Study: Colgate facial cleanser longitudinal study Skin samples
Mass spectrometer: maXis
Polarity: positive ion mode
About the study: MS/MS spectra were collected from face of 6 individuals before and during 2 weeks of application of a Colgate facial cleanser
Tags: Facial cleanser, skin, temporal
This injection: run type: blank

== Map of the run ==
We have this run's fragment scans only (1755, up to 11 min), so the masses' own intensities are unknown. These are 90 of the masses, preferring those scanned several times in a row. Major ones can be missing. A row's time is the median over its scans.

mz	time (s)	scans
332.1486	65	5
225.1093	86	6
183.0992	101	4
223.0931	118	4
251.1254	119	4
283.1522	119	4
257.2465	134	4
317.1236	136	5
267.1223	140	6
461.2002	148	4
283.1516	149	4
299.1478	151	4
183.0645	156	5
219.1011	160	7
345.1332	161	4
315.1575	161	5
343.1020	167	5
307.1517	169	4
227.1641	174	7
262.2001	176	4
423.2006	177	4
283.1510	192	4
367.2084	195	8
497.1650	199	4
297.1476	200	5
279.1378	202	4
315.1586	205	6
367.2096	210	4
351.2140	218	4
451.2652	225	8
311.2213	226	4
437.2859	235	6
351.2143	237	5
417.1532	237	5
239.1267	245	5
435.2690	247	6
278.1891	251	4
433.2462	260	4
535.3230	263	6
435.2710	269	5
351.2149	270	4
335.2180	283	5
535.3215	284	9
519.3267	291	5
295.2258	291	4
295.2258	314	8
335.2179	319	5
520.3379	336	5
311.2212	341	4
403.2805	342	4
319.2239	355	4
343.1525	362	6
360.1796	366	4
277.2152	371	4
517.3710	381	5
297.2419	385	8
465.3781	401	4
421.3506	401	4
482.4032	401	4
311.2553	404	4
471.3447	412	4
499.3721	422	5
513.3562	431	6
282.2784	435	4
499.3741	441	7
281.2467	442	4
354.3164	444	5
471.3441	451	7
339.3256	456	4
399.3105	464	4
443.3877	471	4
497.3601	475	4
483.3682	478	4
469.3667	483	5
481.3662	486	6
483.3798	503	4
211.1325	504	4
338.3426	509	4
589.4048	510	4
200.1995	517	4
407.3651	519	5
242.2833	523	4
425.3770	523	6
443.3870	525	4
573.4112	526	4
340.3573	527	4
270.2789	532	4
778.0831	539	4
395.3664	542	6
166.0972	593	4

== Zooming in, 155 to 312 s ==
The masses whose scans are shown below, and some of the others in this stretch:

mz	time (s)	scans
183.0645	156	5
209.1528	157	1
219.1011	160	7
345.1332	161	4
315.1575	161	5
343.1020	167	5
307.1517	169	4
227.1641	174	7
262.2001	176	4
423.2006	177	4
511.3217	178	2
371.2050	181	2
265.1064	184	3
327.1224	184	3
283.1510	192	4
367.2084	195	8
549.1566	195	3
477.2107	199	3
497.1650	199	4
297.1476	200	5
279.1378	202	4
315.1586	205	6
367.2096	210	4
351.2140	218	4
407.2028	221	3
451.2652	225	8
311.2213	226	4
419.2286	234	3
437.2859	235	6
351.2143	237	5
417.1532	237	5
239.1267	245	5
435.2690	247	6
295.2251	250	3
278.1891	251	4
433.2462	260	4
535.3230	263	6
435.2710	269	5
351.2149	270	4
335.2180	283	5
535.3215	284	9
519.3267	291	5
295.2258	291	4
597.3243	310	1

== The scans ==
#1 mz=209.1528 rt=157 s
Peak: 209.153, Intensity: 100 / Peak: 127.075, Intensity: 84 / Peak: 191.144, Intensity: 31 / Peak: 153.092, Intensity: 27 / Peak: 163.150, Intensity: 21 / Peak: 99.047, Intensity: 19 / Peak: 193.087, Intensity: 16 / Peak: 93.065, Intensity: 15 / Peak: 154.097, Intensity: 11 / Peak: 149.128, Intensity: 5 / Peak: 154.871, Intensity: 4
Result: The ion is C13H21O2+. Confidence 0.93.
Peak assignments: m/z 209.153 C13H21O2+ (precursor) | m/z 191.144 C13H19O+ | m/z 127.075 C7H11O2+

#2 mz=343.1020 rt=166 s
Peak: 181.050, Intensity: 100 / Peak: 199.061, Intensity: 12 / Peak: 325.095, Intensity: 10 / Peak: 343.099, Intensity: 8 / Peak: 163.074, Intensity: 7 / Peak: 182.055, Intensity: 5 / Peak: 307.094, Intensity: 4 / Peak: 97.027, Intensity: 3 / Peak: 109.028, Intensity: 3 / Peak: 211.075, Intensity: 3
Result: The ion is C15H19O9+. Confidence 0.99.
Peak assignments: m/z 343.099 C15H19O9+ (precursor) | m/z 199.061 C9H11O5+ | m/z 181.050 C9H9O4+ | m/z 163.074 C10H11O2+

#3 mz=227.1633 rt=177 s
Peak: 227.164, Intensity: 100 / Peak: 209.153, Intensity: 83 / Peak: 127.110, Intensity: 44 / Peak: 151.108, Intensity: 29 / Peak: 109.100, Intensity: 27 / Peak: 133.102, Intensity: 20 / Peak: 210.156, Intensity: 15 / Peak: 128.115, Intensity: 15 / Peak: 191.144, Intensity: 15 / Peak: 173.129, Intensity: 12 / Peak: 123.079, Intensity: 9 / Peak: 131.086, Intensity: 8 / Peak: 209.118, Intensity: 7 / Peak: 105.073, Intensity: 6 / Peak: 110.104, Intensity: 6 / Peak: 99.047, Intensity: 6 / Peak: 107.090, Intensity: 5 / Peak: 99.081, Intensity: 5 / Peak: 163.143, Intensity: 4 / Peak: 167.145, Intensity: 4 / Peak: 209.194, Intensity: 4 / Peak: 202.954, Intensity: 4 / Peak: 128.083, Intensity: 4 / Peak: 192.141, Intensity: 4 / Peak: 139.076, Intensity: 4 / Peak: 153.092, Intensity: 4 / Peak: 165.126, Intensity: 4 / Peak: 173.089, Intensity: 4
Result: Ion C13H23O3+, likely [M+H]+ of C13H22O3; structure open. Confidence 0.92.
Peak assignments: m/z 227.164 C13H23O3+ (precursor) | m/z 209.153 C13H21O2+ | m/z 191.144 C13H19O+ | m/z 165.126 C11H17O+ | m/z 139.076 C8H11O2+ | m/z 133.102 C10H13+ | m/z 131.086 C10H11+ | m/z 127.110 C8H15O+ | m/z 109.100 C8H13+ | m/z 99.081 C6H11O+

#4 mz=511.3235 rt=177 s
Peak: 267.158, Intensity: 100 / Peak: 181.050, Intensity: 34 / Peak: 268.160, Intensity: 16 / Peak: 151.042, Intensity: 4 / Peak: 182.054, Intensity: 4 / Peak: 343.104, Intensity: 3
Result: The ion is C26H48NaO8+. Confidence 0.98.
Peak assignments: m/z 181.050 C9H9O4+

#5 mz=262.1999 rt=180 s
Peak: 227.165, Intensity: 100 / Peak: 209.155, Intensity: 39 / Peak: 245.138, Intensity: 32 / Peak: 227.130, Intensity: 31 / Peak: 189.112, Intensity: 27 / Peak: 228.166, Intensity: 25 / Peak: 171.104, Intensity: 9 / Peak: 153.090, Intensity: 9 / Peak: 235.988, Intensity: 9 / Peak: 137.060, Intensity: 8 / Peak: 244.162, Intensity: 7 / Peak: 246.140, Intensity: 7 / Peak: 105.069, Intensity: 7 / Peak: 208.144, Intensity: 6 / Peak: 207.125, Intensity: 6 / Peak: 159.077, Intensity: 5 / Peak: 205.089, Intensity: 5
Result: Ion C13H28NO4+, likely [M+NH4]+ of C13H24O4; structure open. Confidence 0.93.
Peak assignments: m/z 227.165 C13H23O3+ | m/z 209.155 C13H21O2+ | m/z 189.112 C9H17O4+ | m/z 137.060 C8H9O2+ | m/z 105.069 C8H9+

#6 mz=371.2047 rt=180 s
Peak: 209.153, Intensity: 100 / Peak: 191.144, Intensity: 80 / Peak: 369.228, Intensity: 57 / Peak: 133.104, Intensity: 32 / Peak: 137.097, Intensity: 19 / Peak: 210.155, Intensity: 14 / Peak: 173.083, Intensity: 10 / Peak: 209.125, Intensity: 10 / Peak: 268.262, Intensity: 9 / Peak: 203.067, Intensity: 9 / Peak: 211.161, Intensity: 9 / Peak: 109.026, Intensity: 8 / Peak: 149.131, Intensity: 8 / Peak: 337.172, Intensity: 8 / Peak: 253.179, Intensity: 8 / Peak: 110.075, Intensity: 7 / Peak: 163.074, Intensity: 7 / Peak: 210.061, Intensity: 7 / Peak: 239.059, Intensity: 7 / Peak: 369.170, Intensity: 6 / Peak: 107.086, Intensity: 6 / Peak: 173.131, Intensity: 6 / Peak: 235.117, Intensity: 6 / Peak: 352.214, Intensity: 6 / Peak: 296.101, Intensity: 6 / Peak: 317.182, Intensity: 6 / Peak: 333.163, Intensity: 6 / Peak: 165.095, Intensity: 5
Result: The ion is C19H31O7+. Confidence 0.94.
Peak assignments: m/z 253.179 C15H25O3+ | m/z 235.117 C10H19O6+ | m/z 209.153 C13H21O2+ | m/z 191.144 C13H19O+ | m/z 173.131 C13H17+ | m/z 163.074 C10H11O2+ | m/z 149.131 C11H17+ | m/z 137.097 C9H13O+ | m/z 107.086 C8H11+

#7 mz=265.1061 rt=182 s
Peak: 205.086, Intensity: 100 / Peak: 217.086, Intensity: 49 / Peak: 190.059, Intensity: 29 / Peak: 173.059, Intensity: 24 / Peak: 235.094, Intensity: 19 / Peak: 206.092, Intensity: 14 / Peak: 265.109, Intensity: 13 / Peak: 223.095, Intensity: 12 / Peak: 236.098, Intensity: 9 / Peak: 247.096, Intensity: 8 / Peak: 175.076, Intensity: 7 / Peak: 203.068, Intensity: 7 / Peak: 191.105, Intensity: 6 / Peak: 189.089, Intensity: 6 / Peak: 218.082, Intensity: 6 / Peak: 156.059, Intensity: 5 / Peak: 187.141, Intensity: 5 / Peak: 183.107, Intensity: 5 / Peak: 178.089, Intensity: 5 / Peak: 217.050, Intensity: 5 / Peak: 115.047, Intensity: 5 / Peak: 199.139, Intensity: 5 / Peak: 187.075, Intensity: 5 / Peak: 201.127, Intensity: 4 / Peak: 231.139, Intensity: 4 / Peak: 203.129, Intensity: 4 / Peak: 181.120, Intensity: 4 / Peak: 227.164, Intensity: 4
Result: The ion is C14H17O5+. Confidence 0.99.
Peak assignments: m/z 265.109 C14H17O5+ (precursor) | m/z 247.096 C14H15O4+ | m/z 235.094 C13H15O4+ | m/z 223.095 C12H15O4+ | m/z 217.086 C13H13O3+ | m/z 217.050 C12H9O4+ | m/z 205.086 C12H13O3+ | m/z 187.075 C12H11O2+ | m/z 175.076 C11H11O2+ | m/z 173.059 C11H9O2+

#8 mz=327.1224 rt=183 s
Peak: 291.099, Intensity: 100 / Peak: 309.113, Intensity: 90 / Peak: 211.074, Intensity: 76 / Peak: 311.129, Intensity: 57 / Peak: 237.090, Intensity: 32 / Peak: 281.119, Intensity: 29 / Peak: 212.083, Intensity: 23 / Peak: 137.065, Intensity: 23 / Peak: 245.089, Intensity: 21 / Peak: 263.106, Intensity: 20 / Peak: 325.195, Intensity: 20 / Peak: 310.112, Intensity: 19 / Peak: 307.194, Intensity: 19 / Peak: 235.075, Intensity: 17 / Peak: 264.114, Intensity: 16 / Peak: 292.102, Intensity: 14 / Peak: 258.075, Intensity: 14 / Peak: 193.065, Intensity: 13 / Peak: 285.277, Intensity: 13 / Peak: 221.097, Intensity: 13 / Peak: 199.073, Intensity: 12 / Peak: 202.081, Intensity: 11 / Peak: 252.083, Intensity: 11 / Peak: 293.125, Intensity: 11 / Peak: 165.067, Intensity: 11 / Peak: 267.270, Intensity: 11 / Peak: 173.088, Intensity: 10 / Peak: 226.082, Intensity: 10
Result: The ion is C19H19O5+. Confidence 0.98.
Peak assignments: m/z 309.113 C19H17O4+ | m/z 291.099 C19H15O3+ | m/z 281.119 C18H17O3+ | m/z 263.106 C18H15O2+ | m/z 237.090 C16H13O2+ | m/z 235.075 C16H11O2+ | m/z 221.097 C16H13O+ | m/z 211.074 C14H11O2+ | m/z 193.065 C14H9O+

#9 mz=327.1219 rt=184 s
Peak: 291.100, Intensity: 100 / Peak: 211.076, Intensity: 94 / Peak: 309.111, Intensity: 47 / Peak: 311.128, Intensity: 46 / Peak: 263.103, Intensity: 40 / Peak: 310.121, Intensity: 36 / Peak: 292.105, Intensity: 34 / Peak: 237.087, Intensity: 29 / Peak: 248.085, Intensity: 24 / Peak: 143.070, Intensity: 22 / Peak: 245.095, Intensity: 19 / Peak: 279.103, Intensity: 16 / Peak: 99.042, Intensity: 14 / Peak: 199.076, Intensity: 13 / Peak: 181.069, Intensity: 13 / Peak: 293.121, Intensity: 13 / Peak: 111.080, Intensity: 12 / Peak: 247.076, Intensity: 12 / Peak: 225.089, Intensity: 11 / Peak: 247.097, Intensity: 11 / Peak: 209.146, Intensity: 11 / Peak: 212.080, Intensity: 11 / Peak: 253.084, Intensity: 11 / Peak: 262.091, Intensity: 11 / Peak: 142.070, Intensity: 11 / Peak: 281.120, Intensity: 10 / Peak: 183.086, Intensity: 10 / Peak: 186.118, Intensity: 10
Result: The ion is C19H19O5+. Confidence 0.99.
Peak assignments: m/z 309.111 C19H17O4+ | m/z 291.100 C19H15O3+ | m/z 279.103 C18H15O3+ | m/z 253.084 C16H13O3+ | m/z 247.097 C14H15O4+ | m/z 247.076 C17H11O2+ | m/z 245.095 C18H13O+ | m/z 211.076 C14H11O2+ | m/z 199.076 C13H11O2+ | m/z 143.070 C7H11O3+ | m/z 111.080 C7H11O+

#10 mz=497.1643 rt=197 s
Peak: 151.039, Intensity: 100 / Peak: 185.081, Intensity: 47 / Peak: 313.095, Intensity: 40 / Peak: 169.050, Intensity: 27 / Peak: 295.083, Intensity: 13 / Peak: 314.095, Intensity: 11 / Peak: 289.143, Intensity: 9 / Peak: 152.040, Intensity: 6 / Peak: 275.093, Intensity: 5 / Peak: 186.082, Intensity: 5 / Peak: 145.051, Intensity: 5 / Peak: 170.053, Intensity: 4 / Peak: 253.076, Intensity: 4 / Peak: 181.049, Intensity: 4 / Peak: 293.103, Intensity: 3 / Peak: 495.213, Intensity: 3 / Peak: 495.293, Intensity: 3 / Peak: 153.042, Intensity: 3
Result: Ion C23H29O12+, likely [M+H]+ of C23H28O12; structure open. Confidence 0.97. Likely class: Tannins.
Peak assignments: m/z 295.083 C14H15O7+ | m/z 289.143 C17H21O4+ | m/z 275.093 C15H15O5+ | m/z 185.081 C9H13O4+ | m/z 169.050 C8H9O4+ | m/z 151.039 C8H7O3+
Chance of each structure for C23H28O12 [M+H]+: COc1cc(C(=O)OCC2OC(Oc3cc(OC)c(OC)c(OC)c3)C(O)C(O)C2O)ccc1O 44% | not listed 56%

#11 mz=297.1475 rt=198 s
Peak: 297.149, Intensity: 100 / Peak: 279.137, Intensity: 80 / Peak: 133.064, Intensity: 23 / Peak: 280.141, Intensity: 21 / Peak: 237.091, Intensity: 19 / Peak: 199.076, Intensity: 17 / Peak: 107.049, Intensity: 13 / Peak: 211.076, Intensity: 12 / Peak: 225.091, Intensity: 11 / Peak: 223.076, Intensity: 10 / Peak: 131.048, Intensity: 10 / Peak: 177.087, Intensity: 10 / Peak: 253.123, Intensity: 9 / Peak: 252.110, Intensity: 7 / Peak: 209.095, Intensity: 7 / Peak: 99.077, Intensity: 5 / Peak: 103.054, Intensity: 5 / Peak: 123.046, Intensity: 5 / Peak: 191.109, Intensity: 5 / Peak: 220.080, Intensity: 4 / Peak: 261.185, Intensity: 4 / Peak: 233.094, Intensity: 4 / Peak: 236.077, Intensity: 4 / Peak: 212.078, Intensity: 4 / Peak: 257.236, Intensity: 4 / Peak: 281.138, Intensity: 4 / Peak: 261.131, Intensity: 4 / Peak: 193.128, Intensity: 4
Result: The ion is C19H21O3+. Confidence 1.00.
Peak assignments: m/z 297.149 C19H21O3+ (precursor) | m/z 279.137 C19H19O2+ | m/z 253.123 C17H17O2+ | m/z 237.091 C16H13O2+ | m/z 233.094 C17H13O+ | m/z 225.091 C15H13O2+ | m/z 223.076 C15H11O2+ | m/z 211.076 C14H11O2+ | m/z 209.095 C15H13O+ | m/z 199.076 C13H11O2+ | m/z 133.064 C9H9O+ | m/z 131.048 C9H7O+ | m/z 107.049 C7H7O+ | m/z 103.054 C8H7+

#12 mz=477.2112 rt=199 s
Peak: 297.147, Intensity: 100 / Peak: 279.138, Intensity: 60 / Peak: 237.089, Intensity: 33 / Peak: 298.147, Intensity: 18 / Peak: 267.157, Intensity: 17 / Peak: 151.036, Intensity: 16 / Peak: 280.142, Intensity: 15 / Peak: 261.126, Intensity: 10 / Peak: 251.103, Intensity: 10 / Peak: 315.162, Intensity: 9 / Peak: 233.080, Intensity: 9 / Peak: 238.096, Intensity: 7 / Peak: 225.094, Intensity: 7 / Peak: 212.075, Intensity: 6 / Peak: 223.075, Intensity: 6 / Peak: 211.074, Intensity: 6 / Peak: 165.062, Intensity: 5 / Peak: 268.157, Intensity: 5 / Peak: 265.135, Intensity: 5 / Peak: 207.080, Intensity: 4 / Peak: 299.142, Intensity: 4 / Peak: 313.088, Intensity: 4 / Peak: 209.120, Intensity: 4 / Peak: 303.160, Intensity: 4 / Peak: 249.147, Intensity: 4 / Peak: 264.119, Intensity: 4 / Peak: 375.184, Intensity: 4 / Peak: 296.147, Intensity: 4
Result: Ion C25H33O9+, likely [M+H]+ of C25H32O9; structure open. Confidence 0.96.
Peak assignments: m/z 299.142 C22H19O+ | m/z 297.147 C19H21O3+ | m/z 279.138 C19H19O2+ | m/z 267.157 C15H23O4+ | m/z 261.126 C19H17O+ | m/z 233.080 C13H13O4+ | m/z 223.075 C15H11O2+ | m/z 211.074 C14H11O2+ | m/z 207.080 C15H11O+

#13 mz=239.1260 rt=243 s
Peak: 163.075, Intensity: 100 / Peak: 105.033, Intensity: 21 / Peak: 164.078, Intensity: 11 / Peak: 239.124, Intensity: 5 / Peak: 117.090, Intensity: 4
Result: Ion C13H19O4+, likely [M+H]+ of C13H18O4; structure open. Confidence 1.00. Likely class: Benzene and substituted derivatives.
Peak assignments: m/z 163.075 C10H11O2+ | m/z 105.033 C7H5O+

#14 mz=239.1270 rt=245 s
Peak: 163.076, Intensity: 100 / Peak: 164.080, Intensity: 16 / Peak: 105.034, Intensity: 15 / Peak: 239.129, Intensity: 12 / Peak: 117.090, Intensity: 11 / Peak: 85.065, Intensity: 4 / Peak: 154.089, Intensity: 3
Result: Ion C13H19O4+, likely [M+H]+ of C13H18O4; structure open. Confidence 0.99. Likely class: Benzene and substituted derivatives.
Peak assignments: m/z 239.129 C13H19O4+ (precursor) | m/z 163.076 C10H11O2+ | m/z 117.090 C6H13O2+ | m/z 105.034 C7H5O+

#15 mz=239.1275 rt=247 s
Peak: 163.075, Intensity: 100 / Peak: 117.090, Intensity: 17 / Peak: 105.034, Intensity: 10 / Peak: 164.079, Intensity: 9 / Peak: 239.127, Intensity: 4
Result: Ion C13H19O4+, likely [M+H]+ of C13H18O4; structure open. Confidence 0.99. Likely class: Benzene and substituted derivatives.
Peak assignments: m/z 239.127 C13H19O4+ (precursor) | m/z 163.075 C10H11O2+ | m/z 117.090 C6H13O2+ | m/z 105.034 C7H5O+

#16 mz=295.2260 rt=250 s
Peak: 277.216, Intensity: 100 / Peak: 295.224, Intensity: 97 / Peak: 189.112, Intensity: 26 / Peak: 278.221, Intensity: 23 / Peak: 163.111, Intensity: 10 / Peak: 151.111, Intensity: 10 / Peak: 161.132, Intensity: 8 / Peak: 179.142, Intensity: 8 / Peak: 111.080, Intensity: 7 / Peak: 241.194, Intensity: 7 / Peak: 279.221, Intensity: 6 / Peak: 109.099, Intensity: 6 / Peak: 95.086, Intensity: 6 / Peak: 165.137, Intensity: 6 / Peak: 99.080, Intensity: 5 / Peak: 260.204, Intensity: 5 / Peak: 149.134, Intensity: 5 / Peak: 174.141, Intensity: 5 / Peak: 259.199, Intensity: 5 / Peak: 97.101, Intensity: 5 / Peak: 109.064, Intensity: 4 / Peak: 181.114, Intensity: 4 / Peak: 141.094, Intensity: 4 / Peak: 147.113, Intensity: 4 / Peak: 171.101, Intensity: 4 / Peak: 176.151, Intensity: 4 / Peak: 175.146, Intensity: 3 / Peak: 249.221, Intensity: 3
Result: The ion is C18H31O3+. Confidence 0.99.
Peak assignments: m/z 295.224 C18H31O3+ (precursor) | m/z 277.216 C18H29O2+ | m/z 241.194 C18H25+ | m/z 179.142 C12H19O+ | m/z 163.111 C11H15O+ | m/z 161.132 C12H17+ | m/z 151.111 C10H15O+ | m/z 111.080 C7H11O+ | m/z 109.064 C7H9O+ | m/z 99.080 C6H11O+ | m/z 97.101 C7H13+ | m/z 95.086 C7H11+

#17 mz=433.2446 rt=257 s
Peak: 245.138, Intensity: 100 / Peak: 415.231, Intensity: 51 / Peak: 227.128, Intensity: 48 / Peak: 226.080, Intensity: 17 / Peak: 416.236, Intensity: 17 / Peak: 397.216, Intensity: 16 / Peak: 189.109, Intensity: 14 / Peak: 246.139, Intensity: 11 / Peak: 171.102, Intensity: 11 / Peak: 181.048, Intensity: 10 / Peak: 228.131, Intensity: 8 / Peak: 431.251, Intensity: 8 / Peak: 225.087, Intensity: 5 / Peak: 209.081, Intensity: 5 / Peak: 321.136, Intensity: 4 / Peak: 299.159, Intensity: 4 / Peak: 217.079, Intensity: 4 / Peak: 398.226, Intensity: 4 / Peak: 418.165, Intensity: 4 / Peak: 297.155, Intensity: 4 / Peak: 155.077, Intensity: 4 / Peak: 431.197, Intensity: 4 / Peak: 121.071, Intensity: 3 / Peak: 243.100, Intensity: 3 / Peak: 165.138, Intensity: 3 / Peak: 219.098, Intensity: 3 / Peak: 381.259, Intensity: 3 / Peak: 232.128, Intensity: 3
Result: Ion formula probably C21H37O9+.
Peak assignments: m/z 415.231 C21H35O8+ | m/z 245.138 C12H21O5+ | m/z 227.128 C12H19O4+ | m/z 209.081 C11H13O4+ | m/z 181.048 C9H9O4+ | m/z 171.102 C9H15O3+

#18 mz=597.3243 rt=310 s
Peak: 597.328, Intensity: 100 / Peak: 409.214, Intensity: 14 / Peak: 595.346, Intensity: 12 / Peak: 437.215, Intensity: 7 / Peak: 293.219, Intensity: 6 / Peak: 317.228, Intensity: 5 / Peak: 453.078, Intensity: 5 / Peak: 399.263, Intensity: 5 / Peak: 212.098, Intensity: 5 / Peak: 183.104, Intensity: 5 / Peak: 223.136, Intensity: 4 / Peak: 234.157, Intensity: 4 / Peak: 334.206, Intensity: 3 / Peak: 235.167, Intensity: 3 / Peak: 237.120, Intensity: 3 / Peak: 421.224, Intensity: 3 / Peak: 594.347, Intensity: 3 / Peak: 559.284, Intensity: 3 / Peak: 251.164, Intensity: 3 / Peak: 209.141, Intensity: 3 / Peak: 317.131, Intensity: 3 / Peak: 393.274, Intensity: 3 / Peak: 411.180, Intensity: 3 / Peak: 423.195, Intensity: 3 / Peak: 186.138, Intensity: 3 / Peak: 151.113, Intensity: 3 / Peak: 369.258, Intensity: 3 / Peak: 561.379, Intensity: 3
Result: The ion is C29H50NaO11+. This ion alone may not settle the call.

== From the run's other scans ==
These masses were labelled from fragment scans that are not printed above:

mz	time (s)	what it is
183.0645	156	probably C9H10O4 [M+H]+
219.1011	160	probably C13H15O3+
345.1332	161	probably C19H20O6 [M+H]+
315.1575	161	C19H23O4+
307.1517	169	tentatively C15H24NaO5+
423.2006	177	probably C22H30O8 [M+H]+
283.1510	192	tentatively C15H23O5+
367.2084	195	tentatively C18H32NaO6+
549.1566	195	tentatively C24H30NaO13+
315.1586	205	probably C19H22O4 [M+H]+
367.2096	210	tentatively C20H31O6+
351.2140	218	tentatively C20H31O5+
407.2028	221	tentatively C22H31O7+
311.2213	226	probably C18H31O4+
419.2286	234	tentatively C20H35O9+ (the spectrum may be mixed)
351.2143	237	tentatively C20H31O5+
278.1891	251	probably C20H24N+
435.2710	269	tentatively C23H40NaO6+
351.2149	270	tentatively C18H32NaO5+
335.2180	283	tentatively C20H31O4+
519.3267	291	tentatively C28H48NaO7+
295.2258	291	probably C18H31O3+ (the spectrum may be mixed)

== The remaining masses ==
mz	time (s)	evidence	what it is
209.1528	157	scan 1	C13H21O2+
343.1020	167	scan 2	C15H19O9+
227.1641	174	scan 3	probably C13H22O3 [M+H]+
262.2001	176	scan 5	probably C13H24O4 [M+NH4]+
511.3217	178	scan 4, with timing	probably [2M+Na]+ of the molecule that gives 262.2001 (C13H24O4)
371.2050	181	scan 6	C19H31O7+
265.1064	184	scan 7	C14H17O5+
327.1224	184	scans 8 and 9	C19H19O5+
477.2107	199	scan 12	probably C25H32O9 [M+H]+
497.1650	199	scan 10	probably C23H28O12 [M+H]+
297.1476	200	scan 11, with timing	probably [M+H-H2O]+ of the molecule that gives 315.1586 (C19H22O4)
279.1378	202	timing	probably [M+H-2H2O]+ of the molecule that gives 315.1586 (C19H22O4)
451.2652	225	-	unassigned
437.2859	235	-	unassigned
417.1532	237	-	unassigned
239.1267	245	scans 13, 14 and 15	probably C13H18O4 [M+H]+
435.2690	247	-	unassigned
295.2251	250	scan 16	C18H31O3+
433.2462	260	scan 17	tentatively C21H37O9+
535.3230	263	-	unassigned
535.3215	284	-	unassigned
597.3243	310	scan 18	probably C29H50NaO11+

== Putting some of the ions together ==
- At 176 s, 2 masses probably come from one molecule, C13H24O4: 262.2001 [M+NH4]+ and 511.3217 [2M+Na]+.
- At 205 s, 3 masses probably come from one molecule, C19H22O4: 315.1586 [M+H]+, 297.1476 [M+H-H2O]+ and 279.1378 [M+H-2H2O]+.